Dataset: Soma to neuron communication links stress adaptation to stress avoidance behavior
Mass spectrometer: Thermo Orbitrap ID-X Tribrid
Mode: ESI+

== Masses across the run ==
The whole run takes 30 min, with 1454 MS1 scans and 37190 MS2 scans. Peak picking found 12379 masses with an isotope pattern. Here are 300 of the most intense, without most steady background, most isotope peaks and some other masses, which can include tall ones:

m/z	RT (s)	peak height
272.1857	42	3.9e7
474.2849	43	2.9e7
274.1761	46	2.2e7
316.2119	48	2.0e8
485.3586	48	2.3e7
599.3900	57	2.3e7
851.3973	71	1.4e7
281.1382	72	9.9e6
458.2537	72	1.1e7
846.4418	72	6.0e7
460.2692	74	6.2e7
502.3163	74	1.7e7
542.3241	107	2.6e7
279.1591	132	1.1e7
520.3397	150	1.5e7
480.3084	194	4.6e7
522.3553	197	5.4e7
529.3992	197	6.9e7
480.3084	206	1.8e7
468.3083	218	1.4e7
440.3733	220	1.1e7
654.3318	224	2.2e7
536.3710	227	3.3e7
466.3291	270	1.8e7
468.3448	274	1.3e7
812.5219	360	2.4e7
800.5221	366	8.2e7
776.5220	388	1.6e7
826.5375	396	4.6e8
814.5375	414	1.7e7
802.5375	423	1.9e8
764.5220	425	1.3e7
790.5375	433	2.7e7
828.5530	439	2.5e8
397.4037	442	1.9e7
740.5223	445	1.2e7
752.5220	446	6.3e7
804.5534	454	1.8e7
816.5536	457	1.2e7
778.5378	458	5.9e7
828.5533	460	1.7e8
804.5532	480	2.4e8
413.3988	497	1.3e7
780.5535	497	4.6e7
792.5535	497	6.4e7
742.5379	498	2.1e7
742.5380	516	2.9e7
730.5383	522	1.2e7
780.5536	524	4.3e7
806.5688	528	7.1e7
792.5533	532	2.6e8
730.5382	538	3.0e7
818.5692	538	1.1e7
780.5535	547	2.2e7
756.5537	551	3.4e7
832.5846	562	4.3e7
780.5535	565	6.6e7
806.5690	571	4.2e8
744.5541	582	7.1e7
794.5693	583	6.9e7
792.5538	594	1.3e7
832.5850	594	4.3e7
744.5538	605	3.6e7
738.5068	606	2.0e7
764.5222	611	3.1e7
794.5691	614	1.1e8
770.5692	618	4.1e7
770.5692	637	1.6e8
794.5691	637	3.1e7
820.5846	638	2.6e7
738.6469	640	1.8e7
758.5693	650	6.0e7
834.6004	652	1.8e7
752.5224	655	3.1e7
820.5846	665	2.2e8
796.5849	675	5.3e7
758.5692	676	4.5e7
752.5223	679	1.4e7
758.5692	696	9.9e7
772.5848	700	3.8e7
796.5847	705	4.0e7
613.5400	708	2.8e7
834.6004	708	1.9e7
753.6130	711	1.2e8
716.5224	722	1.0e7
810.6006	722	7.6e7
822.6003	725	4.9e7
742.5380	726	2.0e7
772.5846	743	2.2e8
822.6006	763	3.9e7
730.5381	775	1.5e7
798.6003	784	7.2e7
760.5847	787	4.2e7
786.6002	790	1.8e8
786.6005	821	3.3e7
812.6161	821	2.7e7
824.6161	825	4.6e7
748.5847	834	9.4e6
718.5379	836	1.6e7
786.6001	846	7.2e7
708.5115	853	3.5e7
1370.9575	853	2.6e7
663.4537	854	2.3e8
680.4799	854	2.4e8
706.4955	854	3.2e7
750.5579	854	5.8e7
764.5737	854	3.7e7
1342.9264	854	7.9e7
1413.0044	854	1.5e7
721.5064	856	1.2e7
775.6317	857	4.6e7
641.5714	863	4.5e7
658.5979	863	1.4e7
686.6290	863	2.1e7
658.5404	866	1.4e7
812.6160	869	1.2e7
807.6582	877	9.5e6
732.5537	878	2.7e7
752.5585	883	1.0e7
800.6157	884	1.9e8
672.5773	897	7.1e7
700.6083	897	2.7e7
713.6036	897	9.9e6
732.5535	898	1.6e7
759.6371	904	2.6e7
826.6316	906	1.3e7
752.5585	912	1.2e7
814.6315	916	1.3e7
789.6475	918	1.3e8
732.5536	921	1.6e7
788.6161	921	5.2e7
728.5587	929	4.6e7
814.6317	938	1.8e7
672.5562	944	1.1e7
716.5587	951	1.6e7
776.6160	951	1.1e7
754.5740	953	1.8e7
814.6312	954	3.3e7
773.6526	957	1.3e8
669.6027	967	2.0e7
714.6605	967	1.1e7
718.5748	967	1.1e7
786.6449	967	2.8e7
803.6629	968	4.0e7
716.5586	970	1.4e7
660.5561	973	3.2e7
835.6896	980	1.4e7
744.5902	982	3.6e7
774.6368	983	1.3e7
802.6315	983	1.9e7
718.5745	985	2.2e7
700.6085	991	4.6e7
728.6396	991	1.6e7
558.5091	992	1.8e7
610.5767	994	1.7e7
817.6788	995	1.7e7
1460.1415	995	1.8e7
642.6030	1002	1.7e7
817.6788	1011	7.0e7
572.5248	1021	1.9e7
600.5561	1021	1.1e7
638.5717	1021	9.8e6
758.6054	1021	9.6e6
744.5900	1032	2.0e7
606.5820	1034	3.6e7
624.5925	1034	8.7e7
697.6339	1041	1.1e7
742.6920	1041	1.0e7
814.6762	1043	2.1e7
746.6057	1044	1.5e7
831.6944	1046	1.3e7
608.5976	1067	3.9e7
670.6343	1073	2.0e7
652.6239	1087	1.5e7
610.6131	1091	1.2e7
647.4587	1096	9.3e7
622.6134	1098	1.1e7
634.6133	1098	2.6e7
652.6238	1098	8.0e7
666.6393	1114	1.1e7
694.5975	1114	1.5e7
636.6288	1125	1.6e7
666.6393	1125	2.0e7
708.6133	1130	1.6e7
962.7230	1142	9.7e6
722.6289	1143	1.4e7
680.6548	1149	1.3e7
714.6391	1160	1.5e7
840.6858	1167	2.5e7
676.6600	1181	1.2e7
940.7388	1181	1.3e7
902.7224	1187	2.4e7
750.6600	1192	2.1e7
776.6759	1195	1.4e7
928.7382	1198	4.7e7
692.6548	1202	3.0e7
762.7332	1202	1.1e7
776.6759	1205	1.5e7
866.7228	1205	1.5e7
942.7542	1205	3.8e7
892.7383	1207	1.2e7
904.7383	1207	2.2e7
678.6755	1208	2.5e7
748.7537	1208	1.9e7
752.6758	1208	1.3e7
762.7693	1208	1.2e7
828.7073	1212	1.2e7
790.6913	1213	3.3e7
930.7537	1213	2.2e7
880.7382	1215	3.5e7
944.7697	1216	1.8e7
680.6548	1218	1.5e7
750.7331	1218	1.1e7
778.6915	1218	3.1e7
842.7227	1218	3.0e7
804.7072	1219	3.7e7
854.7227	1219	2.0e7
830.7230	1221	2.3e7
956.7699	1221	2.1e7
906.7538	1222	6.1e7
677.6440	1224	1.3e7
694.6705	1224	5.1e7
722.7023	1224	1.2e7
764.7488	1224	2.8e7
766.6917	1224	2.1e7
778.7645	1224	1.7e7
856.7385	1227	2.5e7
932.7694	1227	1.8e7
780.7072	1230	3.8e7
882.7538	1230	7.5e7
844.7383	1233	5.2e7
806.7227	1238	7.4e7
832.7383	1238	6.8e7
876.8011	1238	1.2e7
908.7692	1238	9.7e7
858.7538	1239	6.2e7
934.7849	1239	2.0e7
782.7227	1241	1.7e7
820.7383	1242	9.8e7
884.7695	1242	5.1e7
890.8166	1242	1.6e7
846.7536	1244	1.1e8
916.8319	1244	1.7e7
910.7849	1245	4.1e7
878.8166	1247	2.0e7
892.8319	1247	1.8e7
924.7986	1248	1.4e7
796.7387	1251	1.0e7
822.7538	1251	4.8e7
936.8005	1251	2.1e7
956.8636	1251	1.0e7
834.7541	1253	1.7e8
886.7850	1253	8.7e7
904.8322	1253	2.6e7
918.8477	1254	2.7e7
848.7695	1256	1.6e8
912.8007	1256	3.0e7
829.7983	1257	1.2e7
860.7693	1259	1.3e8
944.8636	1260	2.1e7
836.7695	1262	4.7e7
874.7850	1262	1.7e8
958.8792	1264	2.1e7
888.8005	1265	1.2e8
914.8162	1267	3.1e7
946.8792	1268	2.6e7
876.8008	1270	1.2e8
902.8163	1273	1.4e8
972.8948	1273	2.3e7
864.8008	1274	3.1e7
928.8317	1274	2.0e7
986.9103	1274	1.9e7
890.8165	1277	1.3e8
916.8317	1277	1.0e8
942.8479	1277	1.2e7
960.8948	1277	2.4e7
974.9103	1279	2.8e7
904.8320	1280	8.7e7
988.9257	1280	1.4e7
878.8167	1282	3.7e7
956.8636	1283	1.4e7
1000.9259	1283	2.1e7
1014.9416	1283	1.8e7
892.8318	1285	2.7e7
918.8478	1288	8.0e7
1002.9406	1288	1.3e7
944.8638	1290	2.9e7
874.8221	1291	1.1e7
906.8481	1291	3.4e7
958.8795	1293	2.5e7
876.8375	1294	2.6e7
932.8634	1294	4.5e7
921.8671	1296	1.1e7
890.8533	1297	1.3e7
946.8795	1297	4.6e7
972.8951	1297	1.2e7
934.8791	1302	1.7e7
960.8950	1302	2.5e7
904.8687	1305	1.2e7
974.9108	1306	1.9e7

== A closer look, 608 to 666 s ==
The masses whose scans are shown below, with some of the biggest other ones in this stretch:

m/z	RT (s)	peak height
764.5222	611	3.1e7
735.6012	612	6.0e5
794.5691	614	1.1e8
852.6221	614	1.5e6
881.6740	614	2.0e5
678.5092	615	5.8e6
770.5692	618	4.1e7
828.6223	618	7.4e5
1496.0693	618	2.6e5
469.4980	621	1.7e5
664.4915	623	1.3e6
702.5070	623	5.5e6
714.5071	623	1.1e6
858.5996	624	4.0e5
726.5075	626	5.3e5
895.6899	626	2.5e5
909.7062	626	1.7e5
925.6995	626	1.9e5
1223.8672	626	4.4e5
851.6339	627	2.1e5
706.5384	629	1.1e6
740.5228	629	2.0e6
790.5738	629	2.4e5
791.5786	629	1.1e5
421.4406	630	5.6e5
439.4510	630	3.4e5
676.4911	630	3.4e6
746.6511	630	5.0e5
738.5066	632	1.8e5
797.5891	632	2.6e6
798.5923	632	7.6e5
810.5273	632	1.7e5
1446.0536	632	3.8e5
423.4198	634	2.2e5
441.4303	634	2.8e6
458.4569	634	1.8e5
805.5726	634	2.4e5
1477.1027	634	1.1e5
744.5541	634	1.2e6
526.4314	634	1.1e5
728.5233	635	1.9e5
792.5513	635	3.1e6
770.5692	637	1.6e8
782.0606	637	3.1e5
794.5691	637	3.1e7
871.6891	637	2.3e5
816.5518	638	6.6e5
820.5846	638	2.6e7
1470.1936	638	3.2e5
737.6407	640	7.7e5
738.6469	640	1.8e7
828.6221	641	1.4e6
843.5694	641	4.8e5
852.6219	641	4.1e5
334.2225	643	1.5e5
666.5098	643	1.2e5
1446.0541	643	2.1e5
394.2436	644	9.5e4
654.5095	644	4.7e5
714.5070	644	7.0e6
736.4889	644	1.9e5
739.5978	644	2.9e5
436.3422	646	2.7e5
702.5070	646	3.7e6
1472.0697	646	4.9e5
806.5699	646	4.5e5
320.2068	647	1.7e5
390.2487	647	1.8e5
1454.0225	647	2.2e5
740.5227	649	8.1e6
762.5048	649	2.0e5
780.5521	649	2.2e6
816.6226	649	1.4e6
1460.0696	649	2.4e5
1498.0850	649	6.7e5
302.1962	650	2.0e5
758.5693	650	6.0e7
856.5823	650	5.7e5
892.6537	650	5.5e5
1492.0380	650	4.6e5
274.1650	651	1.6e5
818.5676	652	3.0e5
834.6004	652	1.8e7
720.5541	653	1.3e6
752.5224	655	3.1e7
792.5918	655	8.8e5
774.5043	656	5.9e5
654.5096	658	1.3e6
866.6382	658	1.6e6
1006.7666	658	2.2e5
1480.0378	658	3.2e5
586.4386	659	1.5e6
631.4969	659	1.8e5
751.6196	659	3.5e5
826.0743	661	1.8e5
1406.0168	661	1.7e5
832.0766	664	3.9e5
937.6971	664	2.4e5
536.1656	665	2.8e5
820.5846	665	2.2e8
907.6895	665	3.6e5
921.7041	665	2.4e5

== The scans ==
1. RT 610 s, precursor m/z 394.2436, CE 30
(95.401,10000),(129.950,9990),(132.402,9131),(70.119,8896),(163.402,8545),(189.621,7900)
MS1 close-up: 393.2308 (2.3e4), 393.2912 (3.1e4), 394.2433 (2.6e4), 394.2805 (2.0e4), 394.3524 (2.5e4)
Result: Best ion formula, uncertain: C18H36NO8+. Another ion of the same compound would help confirm this. Some main peaks are unassigned, so the spectrum may be mixed. The spectrum may be mixed.

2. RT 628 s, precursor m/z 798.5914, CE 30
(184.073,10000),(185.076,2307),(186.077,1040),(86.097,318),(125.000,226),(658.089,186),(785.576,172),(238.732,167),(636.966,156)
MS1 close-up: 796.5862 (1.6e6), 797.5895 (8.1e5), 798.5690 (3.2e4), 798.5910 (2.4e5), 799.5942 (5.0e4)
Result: Best ion formula, uncertain: C45H83NO8P+.

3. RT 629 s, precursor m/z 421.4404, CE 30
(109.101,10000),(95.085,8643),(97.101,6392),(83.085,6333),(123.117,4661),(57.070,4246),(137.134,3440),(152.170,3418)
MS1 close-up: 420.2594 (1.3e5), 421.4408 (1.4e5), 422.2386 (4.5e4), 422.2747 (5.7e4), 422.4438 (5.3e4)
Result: The ion is C29H57O+.
Peak assignments:
57.070 = C4H9+
83.085 = C6H11+
95.085 = C7H11+
97.101 = C7H13+
109.101 = C8H13+
123.117 = C9H15+

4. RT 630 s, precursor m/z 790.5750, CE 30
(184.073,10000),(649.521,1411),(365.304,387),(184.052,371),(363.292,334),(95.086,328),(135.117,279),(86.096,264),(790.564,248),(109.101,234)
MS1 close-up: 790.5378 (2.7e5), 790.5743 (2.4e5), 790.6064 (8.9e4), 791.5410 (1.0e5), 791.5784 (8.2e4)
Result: Likely the lipid PC O-38:7 (C46H80NO7P, [M+H]+). The spectrum may be mixed.
Peak assignments:
184.073 = C5H15NO4P+
790.564 = precursor

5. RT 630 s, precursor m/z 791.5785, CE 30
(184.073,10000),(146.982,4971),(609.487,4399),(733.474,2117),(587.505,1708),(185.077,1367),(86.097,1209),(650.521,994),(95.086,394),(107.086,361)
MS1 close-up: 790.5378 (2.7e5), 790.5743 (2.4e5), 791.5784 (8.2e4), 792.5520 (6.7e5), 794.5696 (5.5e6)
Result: Likely the lipid PC O-38:7 (C46H80NO7P, [M+H]+). What was isolated is the M+1 isotope of that ion. The spectrum may be mixed.

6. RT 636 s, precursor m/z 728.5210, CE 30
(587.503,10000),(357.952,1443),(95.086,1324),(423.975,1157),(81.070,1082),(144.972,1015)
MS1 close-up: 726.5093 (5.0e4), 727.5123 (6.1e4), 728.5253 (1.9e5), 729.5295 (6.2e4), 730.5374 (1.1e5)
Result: phosphatidylethanolamine; PE 35:3; C40H74NO8P; [M+H]+. Sum composition; the individual chains are not resolved.
Peak assignments:
81.070 = C6H9+
95.086 = C7H11+
587.503 = C38H67O4+

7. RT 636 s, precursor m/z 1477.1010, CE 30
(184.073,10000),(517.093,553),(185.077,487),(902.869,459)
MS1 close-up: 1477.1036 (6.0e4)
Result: Best ion formula, uncertain: C80H156N3O16P2+.
Peak assignments:
184.073 = C5H15NO4P+

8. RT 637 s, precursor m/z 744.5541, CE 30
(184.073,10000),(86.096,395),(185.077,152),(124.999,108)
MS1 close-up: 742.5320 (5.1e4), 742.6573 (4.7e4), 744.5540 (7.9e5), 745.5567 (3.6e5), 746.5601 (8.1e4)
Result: Ion C41H79NO8P+, likely [M+H]+ of C41H78NO8P; structure open. Likely class: Glycerophospholipids.
Peak assignments:
184.073 = C5H15NO4P+

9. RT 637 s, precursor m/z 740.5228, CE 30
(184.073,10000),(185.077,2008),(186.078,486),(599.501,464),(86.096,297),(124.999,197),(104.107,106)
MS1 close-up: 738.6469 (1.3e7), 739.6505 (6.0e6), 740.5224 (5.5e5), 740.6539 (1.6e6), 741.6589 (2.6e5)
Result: Ion C41H75NO8P+, likely [M+H]+ of C41H74NO8P; structure open. Likely class: Glycerophospholipids.
Peak assignments:
184.073 = C5H15NO4P+
599.501 = C39H67O4+

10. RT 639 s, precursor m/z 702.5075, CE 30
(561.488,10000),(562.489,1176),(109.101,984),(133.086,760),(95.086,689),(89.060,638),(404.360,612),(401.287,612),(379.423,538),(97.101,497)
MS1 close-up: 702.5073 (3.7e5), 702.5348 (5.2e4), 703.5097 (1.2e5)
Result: PE 33:2, C38H72NO8P, [M+H]+; phosphatidylethanolamine by its class-specific fragments.
Peak assignments:
95.086 = C7H11+
97.101 = C7H13+
109.101 = C8H13+
561.488 = C36H65O4+

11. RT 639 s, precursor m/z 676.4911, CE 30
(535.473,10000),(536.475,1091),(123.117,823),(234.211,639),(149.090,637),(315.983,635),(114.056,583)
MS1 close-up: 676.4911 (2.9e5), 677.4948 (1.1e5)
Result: phosphatidylethanolamine; PE 31:1; C36H70NO8P; [M+H]+. Only the total of carbons and double bonds is known.
Peak assignments:
123.117 = C9H15+

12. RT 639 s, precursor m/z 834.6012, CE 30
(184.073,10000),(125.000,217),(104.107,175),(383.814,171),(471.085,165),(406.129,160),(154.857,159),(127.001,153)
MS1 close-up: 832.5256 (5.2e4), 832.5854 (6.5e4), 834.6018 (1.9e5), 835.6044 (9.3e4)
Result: Level 3: PC 40:6 | C48H84NO8P | [M+H]+. Only the total of carbons and double bonds is known.
Peak assignments:
184.073 = C5H15NO4P+

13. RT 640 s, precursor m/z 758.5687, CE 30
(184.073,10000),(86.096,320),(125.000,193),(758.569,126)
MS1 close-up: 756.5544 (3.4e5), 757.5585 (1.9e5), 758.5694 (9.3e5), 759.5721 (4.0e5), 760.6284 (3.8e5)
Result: [M+H]+ of PC 34:2, C42H80NO8P.
Peak assignments:
184.073 = C5H15NO4P+
758.569 = precursor

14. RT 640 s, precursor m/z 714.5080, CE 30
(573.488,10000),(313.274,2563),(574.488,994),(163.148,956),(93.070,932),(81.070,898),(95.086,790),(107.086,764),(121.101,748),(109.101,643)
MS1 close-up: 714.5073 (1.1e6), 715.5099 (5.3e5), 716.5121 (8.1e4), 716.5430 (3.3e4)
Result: [M+H]+ of PE 34:3, C39H72NO8P (rule-based lipid annotation).
Peak assignments:
81.070 = C6H9+
93.070 = C7H9+
95.086 = C7H11+
107.086 = C8H11+
109.101 = C8H13+
121.101 = C9H13+
163.148 = C12H19+
313.274 = C19H37O3+
573.488 = C37H65O4+

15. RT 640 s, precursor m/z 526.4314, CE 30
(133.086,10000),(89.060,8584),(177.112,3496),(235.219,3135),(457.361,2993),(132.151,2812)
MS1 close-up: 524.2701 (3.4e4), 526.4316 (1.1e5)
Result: Ion C27H60NO8+, likely [M+NH4]+ of C27H56O8; structure open. Likely class: Organooxygen compounds.
Ranked candidates for C27H56O8 [M+NH4]+:
CCCCCCCCCCCCCOCCOCCOCCOCCOCCOCCOCCO (0.19)
CCCCCCCCCCCC(C)OCCOCCOCCOCCOCCOCCOCCO (in silico) (0.10)
something else (0.71)

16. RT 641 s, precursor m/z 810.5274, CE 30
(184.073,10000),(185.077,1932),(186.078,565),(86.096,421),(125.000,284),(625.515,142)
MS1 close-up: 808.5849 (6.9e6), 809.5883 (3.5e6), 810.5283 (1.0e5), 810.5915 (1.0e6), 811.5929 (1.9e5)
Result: The ion is C44H77NO10P+. Likely class: Glycerophospholipids.
Peak assignments:
86.096 = C5H12N+
184.073 = C5H15NO4P+
Ranked candidates:
CCCCCCCCCCCCCCCC(=O)OCC(COP(=O)([O-])OCC[N+](C)(C)C)OC(=O)CCCC=CCC1C=CC(=O)C1=CC1OC1CCCCC as [M+H]+ (0.10)
CCCCCC(=O)C=CC=CCCCCCCCC(=O)OCC(COP(=O)(O)OCC[N+](C)(C)C)OC(=O)CCCCCCCCc1oc(CCC)c(C)c1C as [M+H]+ (0.09)
CCC=CCC(O)C=CC=CCCCCCCCC(=O)OC(COC(=O)CCCCCCCCc1oc(CCC)c(C)c1C)COP(=O)(O)OCC[N+](C)(C)C as [M+H]+ (0.07)
CCC=CCC=CC=CC(O)CCCCCCCC(=O)OC(COC(=O)CCCCCCCCc1oc(CCC)c(C)c1C)COP(=O)(O)OCC[N+](C)(C)C as [M+H]+ (0.07)
CCCCCC=CC=CC(=O)CCCCCCCC(=O)OCC(COP(=O)(O)OCC[N+](C)(C)C)OC(=O)CCCCCCCCc1oc(CCC)c(C)c1C as [M+H]+ (0.07)
something else (0.60)

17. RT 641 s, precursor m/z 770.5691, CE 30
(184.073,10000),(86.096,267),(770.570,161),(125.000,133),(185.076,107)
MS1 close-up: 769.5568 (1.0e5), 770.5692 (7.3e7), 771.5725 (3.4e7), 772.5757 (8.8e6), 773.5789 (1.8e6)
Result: Ion C43H81NO8P+, likely [M+H]+ of C43H80NO8P; structure open. Likely class: Glycerophospholipids.
Peak assignments:
184.073 = C5H15NO4P+
770.570 = precursor

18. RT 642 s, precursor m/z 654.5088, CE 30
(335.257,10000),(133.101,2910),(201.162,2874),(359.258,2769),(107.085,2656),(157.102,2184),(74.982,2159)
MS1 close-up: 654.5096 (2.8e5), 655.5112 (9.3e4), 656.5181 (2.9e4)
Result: Best ion formula, uncertain: C41H68NO5+.
Peak assignments:
107.085 = C8H11+
133.101 = C10H13+
335.257 = C21H35O3+
359.258 = C23H35O3+

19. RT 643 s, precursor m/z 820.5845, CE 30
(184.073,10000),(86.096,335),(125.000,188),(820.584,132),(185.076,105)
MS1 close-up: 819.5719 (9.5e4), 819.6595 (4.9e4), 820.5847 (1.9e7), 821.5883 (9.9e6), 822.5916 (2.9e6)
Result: Ion C47H83NO8P+, likely [M+H]+ of C47H82NO8P; structure open. Likely class: Glycerophospholipids.
Peak assignments:
184.073 = C5H15NO4P+
820.584 = precursor

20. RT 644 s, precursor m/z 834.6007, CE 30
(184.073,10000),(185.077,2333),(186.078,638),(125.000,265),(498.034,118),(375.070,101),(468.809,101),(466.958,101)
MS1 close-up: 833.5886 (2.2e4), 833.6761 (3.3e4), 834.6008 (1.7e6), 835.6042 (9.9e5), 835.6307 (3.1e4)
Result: Fragments are those of a phosphatidylcholine. Mass fits PC 40:6, C48H84NO8P, as [M+H]+. Only the total of carbons and double bonds is known.
Peak assignments:
184.073 = C5H15NO4P+

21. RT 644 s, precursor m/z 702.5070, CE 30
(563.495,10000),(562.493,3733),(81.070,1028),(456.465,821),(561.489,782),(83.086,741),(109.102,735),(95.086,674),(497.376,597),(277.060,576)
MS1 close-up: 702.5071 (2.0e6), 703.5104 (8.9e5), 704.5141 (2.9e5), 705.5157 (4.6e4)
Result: Best ion formula, uncertain: C38H73NO8P+.
Peak assignments:
81.070 = C6H9+
83.086 = C6H11+
95.086 = C7H11+
109.102 = C8H13+
562.493 = C32H69NO4P+

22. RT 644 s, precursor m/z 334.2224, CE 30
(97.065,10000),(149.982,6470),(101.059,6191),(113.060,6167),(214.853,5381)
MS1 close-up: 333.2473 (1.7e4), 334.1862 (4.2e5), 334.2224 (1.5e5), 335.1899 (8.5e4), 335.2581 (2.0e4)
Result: The ion is C16H32NO6+.
Peak assignments:
97.065 = C6H9O+
101.059 = C5H9O2+
113.060 = C6H9O2+

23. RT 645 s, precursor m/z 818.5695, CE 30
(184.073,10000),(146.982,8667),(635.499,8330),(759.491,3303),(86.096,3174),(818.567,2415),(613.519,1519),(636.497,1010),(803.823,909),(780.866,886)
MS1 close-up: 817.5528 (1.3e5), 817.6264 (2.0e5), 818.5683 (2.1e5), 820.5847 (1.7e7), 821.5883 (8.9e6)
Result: The ion is C45H82NNaO8P+. Likely class: Glycerophospholipids.
Peak assignments:
86.096 = C5H12N+
146.982 = C2H5NaO4P+
613.519 = C40H69O4+
759.491 = C42H73NaO8P+ (loss of C3H9N)
818.567 = precursor

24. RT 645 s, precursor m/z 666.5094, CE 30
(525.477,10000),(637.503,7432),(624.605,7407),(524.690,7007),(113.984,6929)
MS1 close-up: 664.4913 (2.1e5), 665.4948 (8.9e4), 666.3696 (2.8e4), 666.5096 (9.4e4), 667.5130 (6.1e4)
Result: Likely inorganic or metal-containing ion.

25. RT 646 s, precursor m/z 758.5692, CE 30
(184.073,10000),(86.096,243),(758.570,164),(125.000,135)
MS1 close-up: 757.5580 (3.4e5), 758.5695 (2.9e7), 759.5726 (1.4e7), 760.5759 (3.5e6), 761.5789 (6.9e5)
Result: [M+H]+ of PC 34:2, C42H80NO8P.
Peak assignments:
184.073 = C5H15NO4P+
758.570 = precursor

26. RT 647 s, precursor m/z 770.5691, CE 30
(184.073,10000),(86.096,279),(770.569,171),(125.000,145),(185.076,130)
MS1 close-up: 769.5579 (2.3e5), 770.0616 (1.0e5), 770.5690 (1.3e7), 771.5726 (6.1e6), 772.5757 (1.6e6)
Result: Ion C43H81NO8P+, likely [M+H]+ of C43H80NO8P; structure open. Likely class: Glycerophospholipids.
Peak assignments:
184.073 = C5H15NO4P+
770.569 = precursor

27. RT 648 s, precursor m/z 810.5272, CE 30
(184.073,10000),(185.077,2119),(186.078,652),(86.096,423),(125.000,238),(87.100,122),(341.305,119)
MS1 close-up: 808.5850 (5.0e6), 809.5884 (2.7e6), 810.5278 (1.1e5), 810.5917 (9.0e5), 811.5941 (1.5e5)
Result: The ion is C44H77NO10P+. Likely class: Glycerophospholipids.
Peak assignments:
86.096 = C5H12N+
184.073 = C5H15NO4P+
Ranked candidates:
CCCCCCCCCCCCCCCC(=O)OCC(COP(=O)([O-])OCC[N+](C)(C)C)OC(=O)CCCC=CCC1C=CC(=O)C1=CC1OC1CCCCC as [M+H]+ (0.10)
CCCCCC(=O)C=CC=CCCCCCCCC(=O)OCC(COP(=O)(O)OCC[N+](C)(C)C)OC(=O)CCCCCCCCc1oc(CCC)c(C)c1C as [M+H]+ (0.09)
CCC=CCC(O)C=CC=CCCCCCCCC(=O)OC(COC(=O)CCCCCCCCc1oc(CCC)c(C)c1C)COP(=O)(O)OCC[N+](C)(C)C as [M+H]+ (0.07)
CCC=CCC=CC=CC(O)CCCCCCCC(=O)OC(COC(=O)CCCCCCCCc1oc(CCC)c(C)c1C)COP(=O)(O)OCC[N+](C)(C)C as [M+H]+ (0.07)
CCCCCC=CC=CC(=O)CCCCCCCC(=O)OCC(COP(=O)(O)OCC[N+](C)(C)C)OC(=O)CCCCCCCCc1oc(CCC)c(C)c1C as [M+H]+ (0.07)
something else (0.60)

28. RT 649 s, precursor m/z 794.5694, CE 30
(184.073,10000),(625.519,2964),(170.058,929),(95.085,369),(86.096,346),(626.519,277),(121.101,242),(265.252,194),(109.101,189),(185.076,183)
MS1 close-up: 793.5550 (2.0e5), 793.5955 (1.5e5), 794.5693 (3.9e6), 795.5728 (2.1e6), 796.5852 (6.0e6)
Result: The ion is C45H81NO8P+. Likely class: Glycerophospholipids.
Peak assignments:
170.058 = C4H13NO4P+
184.073 = C5H15NO4P+
625.519 = C41H69O4+

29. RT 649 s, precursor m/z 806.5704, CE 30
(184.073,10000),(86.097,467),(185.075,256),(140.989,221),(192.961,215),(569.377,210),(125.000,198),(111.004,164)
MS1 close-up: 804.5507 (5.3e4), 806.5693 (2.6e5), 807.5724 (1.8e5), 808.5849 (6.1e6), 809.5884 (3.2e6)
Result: Fragments are those of a phosphatidylcholine. Mass fits PC 38:6, C46H80NO8P, as [M+H]+.
Peak assignments:
86.097 = C5H12N+
184.073 = C5H15NO4P+

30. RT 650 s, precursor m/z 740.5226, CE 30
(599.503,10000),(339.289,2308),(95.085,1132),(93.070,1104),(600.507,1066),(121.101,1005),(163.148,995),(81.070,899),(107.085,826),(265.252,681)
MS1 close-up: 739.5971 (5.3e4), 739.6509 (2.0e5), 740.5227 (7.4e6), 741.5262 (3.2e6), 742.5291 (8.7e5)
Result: The ion is C41H75NO8P+. Likely class: Glycerophospholipids.
Peak assignments:
81.070 = C6H9+
93.070 = C7H9+
95.085 = C7H11+
107.085 = C8H11+
121.101 = C9H13+
163.148 = C12H19+
265.252 = C18H33O+
339.289 = C21H39O3+
599.503 = C39H67O4+

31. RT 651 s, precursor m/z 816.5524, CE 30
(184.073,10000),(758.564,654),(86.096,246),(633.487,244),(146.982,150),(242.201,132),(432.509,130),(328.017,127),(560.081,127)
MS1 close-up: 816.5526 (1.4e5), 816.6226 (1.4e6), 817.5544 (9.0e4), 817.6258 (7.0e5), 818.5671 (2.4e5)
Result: Best ion formula, uncertain: C45H80NNaO8P+. Likely class: Glycerophospholipids. Another ion of the same compound would help confirm this. The spectrum may be mixed.

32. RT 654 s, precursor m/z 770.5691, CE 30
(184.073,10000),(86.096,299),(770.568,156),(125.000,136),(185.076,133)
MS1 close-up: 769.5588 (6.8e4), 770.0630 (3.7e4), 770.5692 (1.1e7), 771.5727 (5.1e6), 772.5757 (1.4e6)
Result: Ion C43H81NO8P+, likely [M+H]+ of C43H80NO8P; structure open. Likely class: Glycerophospholipids.
Peak assignments:
184.073 = C5H15NO4P+
770.568 = precursor

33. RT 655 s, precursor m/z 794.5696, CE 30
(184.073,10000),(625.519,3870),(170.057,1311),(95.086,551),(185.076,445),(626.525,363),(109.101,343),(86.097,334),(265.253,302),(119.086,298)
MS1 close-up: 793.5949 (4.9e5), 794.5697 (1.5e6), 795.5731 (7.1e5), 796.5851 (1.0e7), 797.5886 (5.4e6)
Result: The ion is C45H81NO8P+. Likely class: Glycerophospholipids.
Peak assignments:
95.086 = C7H11+
170.057 = C4H13NO4P+
184.073 = C5H15NO4P+
625.519 = C41H69O4+

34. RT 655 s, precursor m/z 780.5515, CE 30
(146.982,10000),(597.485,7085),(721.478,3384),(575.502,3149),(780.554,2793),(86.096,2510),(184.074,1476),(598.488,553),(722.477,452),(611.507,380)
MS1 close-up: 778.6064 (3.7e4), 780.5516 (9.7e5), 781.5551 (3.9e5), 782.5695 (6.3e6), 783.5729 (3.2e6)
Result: Ion C42H80NNaO8P+, likely [M+Na]+ of C42H80NO8P; structure open. Likely class: Glycerophospholipids.
Peak assignments:
86.096 = C5H12N+
146.982 = C2H5NaO4P+
575.502 = C37H67O4+
721.478 = C39H71NaO8P+ (loss of C3H9N)
780.554 = precursor

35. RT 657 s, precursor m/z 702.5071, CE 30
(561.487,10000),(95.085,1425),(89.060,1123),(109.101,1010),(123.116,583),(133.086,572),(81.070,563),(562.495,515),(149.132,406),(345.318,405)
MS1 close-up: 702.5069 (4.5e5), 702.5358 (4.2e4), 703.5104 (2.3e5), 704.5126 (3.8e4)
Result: Lipid: PE 33:2 (C38H72NO8P, [M+H]+).
Peak assignments:
81.070 = C6H9+
95.085 = C7H11+
109.101 = C8H13+
123.116 = C9H15+
149.132 = C11H17+
561.487 = C36H65O4+
562.495 = C32H69NO4P+

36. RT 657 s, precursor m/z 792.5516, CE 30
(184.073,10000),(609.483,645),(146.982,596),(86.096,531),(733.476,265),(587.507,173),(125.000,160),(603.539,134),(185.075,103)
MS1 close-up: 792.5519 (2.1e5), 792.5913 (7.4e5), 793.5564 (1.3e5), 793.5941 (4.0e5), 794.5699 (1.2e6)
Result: Best ion formula, uncertain: C45H79NO8P+.
Peak assignments:
86.096 = C5H12N+
184.073 = C5H15NO4P+
609.483 = C33H70O7P+

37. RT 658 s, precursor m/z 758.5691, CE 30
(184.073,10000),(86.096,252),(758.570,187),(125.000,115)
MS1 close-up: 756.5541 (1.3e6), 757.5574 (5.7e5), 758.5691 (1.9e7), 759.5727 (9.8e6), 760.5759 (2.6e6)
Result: [M+H]+ of PC 34:2, C42H80NO8P.
Peak assignments:
184.073 = C5H15NO4P+
758.570 = precursor

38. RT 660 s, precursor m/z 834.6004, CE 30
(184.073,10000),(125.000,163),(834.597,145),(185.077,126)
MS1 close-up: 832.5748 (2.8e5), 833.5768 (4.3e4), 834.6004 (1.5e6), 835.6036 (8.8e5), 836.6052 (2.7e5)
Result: [M+H]+ of PC 40:6, C48H84NO8P.
Peak assignments:
184.073 = C5H15NO4P+
834.597 = precursor

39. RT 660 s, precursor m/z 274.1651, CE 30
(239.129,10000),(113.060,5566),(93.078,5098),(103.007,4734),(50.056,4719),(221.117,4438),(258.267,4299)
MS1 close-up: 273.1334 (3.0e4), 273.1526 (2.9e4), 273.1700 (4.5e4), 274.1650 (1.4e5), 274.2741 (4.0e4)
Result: The ion is C13H24NO5+. This scan alone may not settle the call.

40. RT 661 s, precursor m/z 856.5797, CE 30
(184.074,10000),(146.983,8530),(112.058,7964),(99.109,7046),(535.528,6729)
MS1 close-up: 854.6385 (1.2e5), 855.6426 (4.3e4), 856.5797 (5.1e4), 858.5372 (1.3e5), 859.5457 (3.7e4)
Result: The ion is C48H84NNaO8P+. This scan alone may not settle the call.

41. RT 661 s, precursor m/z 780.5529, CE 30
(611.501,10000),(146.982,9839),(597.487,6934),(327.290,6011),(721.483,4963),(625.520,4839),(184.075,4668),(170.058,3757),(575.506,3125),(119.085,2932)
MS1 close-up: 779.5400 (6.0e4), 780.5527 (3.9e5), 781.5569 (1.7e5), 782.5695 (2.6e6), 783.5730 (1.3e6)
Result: Likely the lipid PC 34:2 (C42H80NO8P, [M+Na]+). Another ion of the same compound would help confirm this.
Peak assignments:
119.085 = C9H11+
146.982 = C2H5NaO4P+
575.506 = C40H65NO+•
597.487 = C39H65O4+
625.520 = C41H69O4+

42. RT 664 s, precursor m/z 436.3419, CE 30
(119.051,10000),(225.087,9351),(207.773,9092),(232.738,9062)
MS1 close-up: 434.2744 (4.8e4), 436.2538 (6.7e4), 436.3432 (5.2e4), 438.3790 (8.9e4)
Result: Best ion formula, uncertain: C26H46NO4+. This scan alone may not settle the call. Some main peaks are unassigned, so the spectrum may be mixed. The spectrum may be mixed.

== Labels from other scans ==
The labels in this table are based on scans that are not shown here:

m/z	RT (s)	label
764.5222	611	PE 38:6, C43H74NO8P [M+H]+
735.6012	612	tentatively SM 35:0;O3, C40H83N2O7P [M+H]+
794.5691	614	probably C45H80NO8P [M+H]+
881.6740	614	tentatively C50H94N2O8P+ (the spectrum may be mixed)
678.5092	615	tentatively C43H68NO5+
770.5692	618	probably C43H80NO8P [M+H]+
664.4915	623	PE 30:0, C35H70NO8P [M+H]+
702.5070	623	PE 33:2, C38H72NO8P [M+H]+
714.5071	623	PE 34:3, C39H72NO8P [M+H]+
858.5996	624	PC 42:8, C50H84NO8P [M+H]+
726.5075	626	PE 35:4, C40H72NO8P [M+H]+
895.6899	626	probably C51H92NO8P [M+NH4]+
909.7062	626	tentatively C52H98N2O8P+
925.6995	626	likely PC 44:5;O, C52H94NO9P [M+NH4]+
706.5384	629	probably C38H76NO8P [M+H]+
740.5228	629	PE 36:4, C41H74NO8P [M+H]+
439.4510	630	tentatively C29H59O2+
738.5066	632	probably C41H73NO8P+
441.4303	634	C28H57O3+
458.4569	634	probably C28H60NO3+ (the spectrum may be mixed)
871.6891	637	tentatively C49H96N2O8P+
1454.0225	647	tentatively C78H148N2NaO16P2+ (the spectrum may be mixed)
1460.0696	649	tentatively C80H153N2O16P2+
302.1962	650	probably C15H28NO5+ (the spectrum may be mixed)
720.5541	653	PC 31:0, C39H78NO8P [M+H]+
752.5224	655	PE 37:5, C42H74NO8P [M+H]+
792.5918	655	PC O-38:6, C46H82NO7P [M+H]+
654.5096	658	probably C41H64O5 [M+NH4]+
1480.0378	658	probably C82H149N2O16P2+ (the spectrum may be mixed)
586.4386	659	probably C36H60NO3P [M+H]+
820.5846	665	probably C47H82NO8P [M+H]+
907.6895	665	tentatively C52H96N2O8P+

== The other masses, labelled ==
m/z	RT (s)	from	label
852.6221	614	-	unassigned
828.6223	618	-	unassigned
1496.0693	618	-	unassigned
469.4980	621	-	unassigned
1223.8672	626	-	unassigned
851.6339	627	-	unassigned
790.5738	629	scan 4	likely PC O-38:7, C46H80NO7P [M+H]+ (the spectrum may be mixed)
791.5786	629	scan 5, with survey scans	probably an isotope peak of 790.5738
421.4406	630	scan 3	C29H57O+
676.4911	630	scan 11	PE 31:1, C36H70NO8P [M+H]+
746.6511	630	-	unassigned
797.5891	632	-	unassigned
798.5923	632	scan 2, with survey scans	probably an isotope peak of 797.5891
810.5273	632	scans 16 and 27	C44H77NO10P+
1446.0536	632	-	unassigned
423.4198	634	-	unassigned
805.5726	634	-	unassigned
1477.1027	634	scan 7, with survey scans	probably an isotope peak of 1476.1017, and not the ion that its scan alone suggests
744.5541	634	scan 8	probably C41H78NO8P [M+H]+
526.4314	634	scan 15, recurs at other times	probably C27H56O8 [M+NH4]+ (perhaps background, or a peak's tail)
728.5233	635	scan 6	PE 35:3, C40H74NO8P [M+H]+
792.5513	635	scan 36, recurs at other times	tentatively C45H79NO8P+ (perhaps background, or a peak's tail)
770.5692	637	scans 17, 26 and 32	probably C43H80NO8P [M+H]+
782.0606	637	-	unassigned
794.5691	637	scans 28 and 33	C45H81NO8P+
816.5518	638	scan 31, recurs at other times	tentatively C45H80NNaO8P+ (the spectrum may be mixed) (perhaps background, or a peak's tail)
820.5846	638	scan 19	probably C47H82NO8P [M+H]+
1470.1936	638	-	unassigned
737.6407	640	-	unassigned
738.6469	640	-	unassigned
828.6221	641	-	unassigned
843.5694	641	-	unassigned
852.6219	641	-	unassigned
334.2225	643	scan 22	C16H32NO6+
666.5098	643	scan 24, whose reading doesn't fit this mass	unassigned
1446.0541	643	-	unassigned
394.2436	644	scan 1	tentatively C18H36NO8+ (the spectrum may be mixed)
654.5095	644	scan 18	tentatively C41H68NO5+
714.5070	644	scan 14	PE 34:3, C39H72NO8P [M+H]+
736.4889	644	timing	probably [M+Na]+ of the molecule that gives 714.5070 (PE 34:3)
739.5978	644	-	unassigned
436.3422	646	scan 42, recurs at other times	tentatively C26H46NO4+ (the spectrum may be mixed) (perhaps background, or a peak's tail)
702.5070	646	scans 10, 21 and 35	PE 33:2, C38H72NO8P [M+H]+
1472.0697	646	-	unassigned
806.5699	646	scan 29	PC 38:6, C46H80NO8P [M+H]+
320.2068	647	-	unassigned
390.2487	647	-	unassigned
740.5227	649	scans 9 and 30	probably C41H74NO8P [M+H]+
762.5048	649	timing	probably [M+Na]+ of the molecule that gives 740.5227 (C41H74NO8P)
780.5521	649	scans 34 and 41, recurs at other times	likely PC 34:2, C42H80NO8P [M+Na]+ (perhaps background, or a peak's tail)
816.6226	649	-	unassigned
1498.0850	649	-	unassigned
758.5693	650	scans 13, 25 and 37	PC 34:2, C42H80NO8P [M+H]+
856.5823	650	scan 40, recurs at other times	probably C48H84NNaO8P+ (perhaps background, or a peak's tail)
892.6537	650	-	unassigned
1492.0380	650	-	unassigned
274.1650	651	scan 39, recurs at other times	probably C13H24NO5+ (perhaps background, or a peak's tail)
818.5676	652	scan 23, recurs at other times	C45H82NNaO8P+ (perhaps background, or a peak's tail)
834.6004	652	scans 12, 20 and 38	PC 40:6, C48H84NO8P [M+H]+
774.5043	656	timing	probably [M+Na]+ of the molecule that gives 752.5224 (PE 37:5)
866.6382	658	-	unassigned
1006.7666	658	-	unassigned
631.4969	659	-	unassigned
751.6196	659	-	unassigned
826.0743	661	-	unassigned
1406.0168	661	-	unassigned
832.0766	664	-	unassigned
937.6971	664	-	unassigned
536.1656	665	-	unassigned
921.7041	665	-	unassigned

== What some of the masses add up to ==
- At 644 s, 2 masses probably come from one molecule, PE 34:3 (C39H72NO8P): 714.5070 [M+H]+ and 736.4889 [M+Na]+.
- At 649 s, 2 masses probably come from one molecule, C41H74NO8P: 740.5227 [M+H]+ and 762.5048 [M+Na]+.
- At 655 s, 2 masses probably come from one molecule, PE 37:5 (C42H74NO8P): 752.5224 [M+H]+ and 774.5043 [M+Na]+.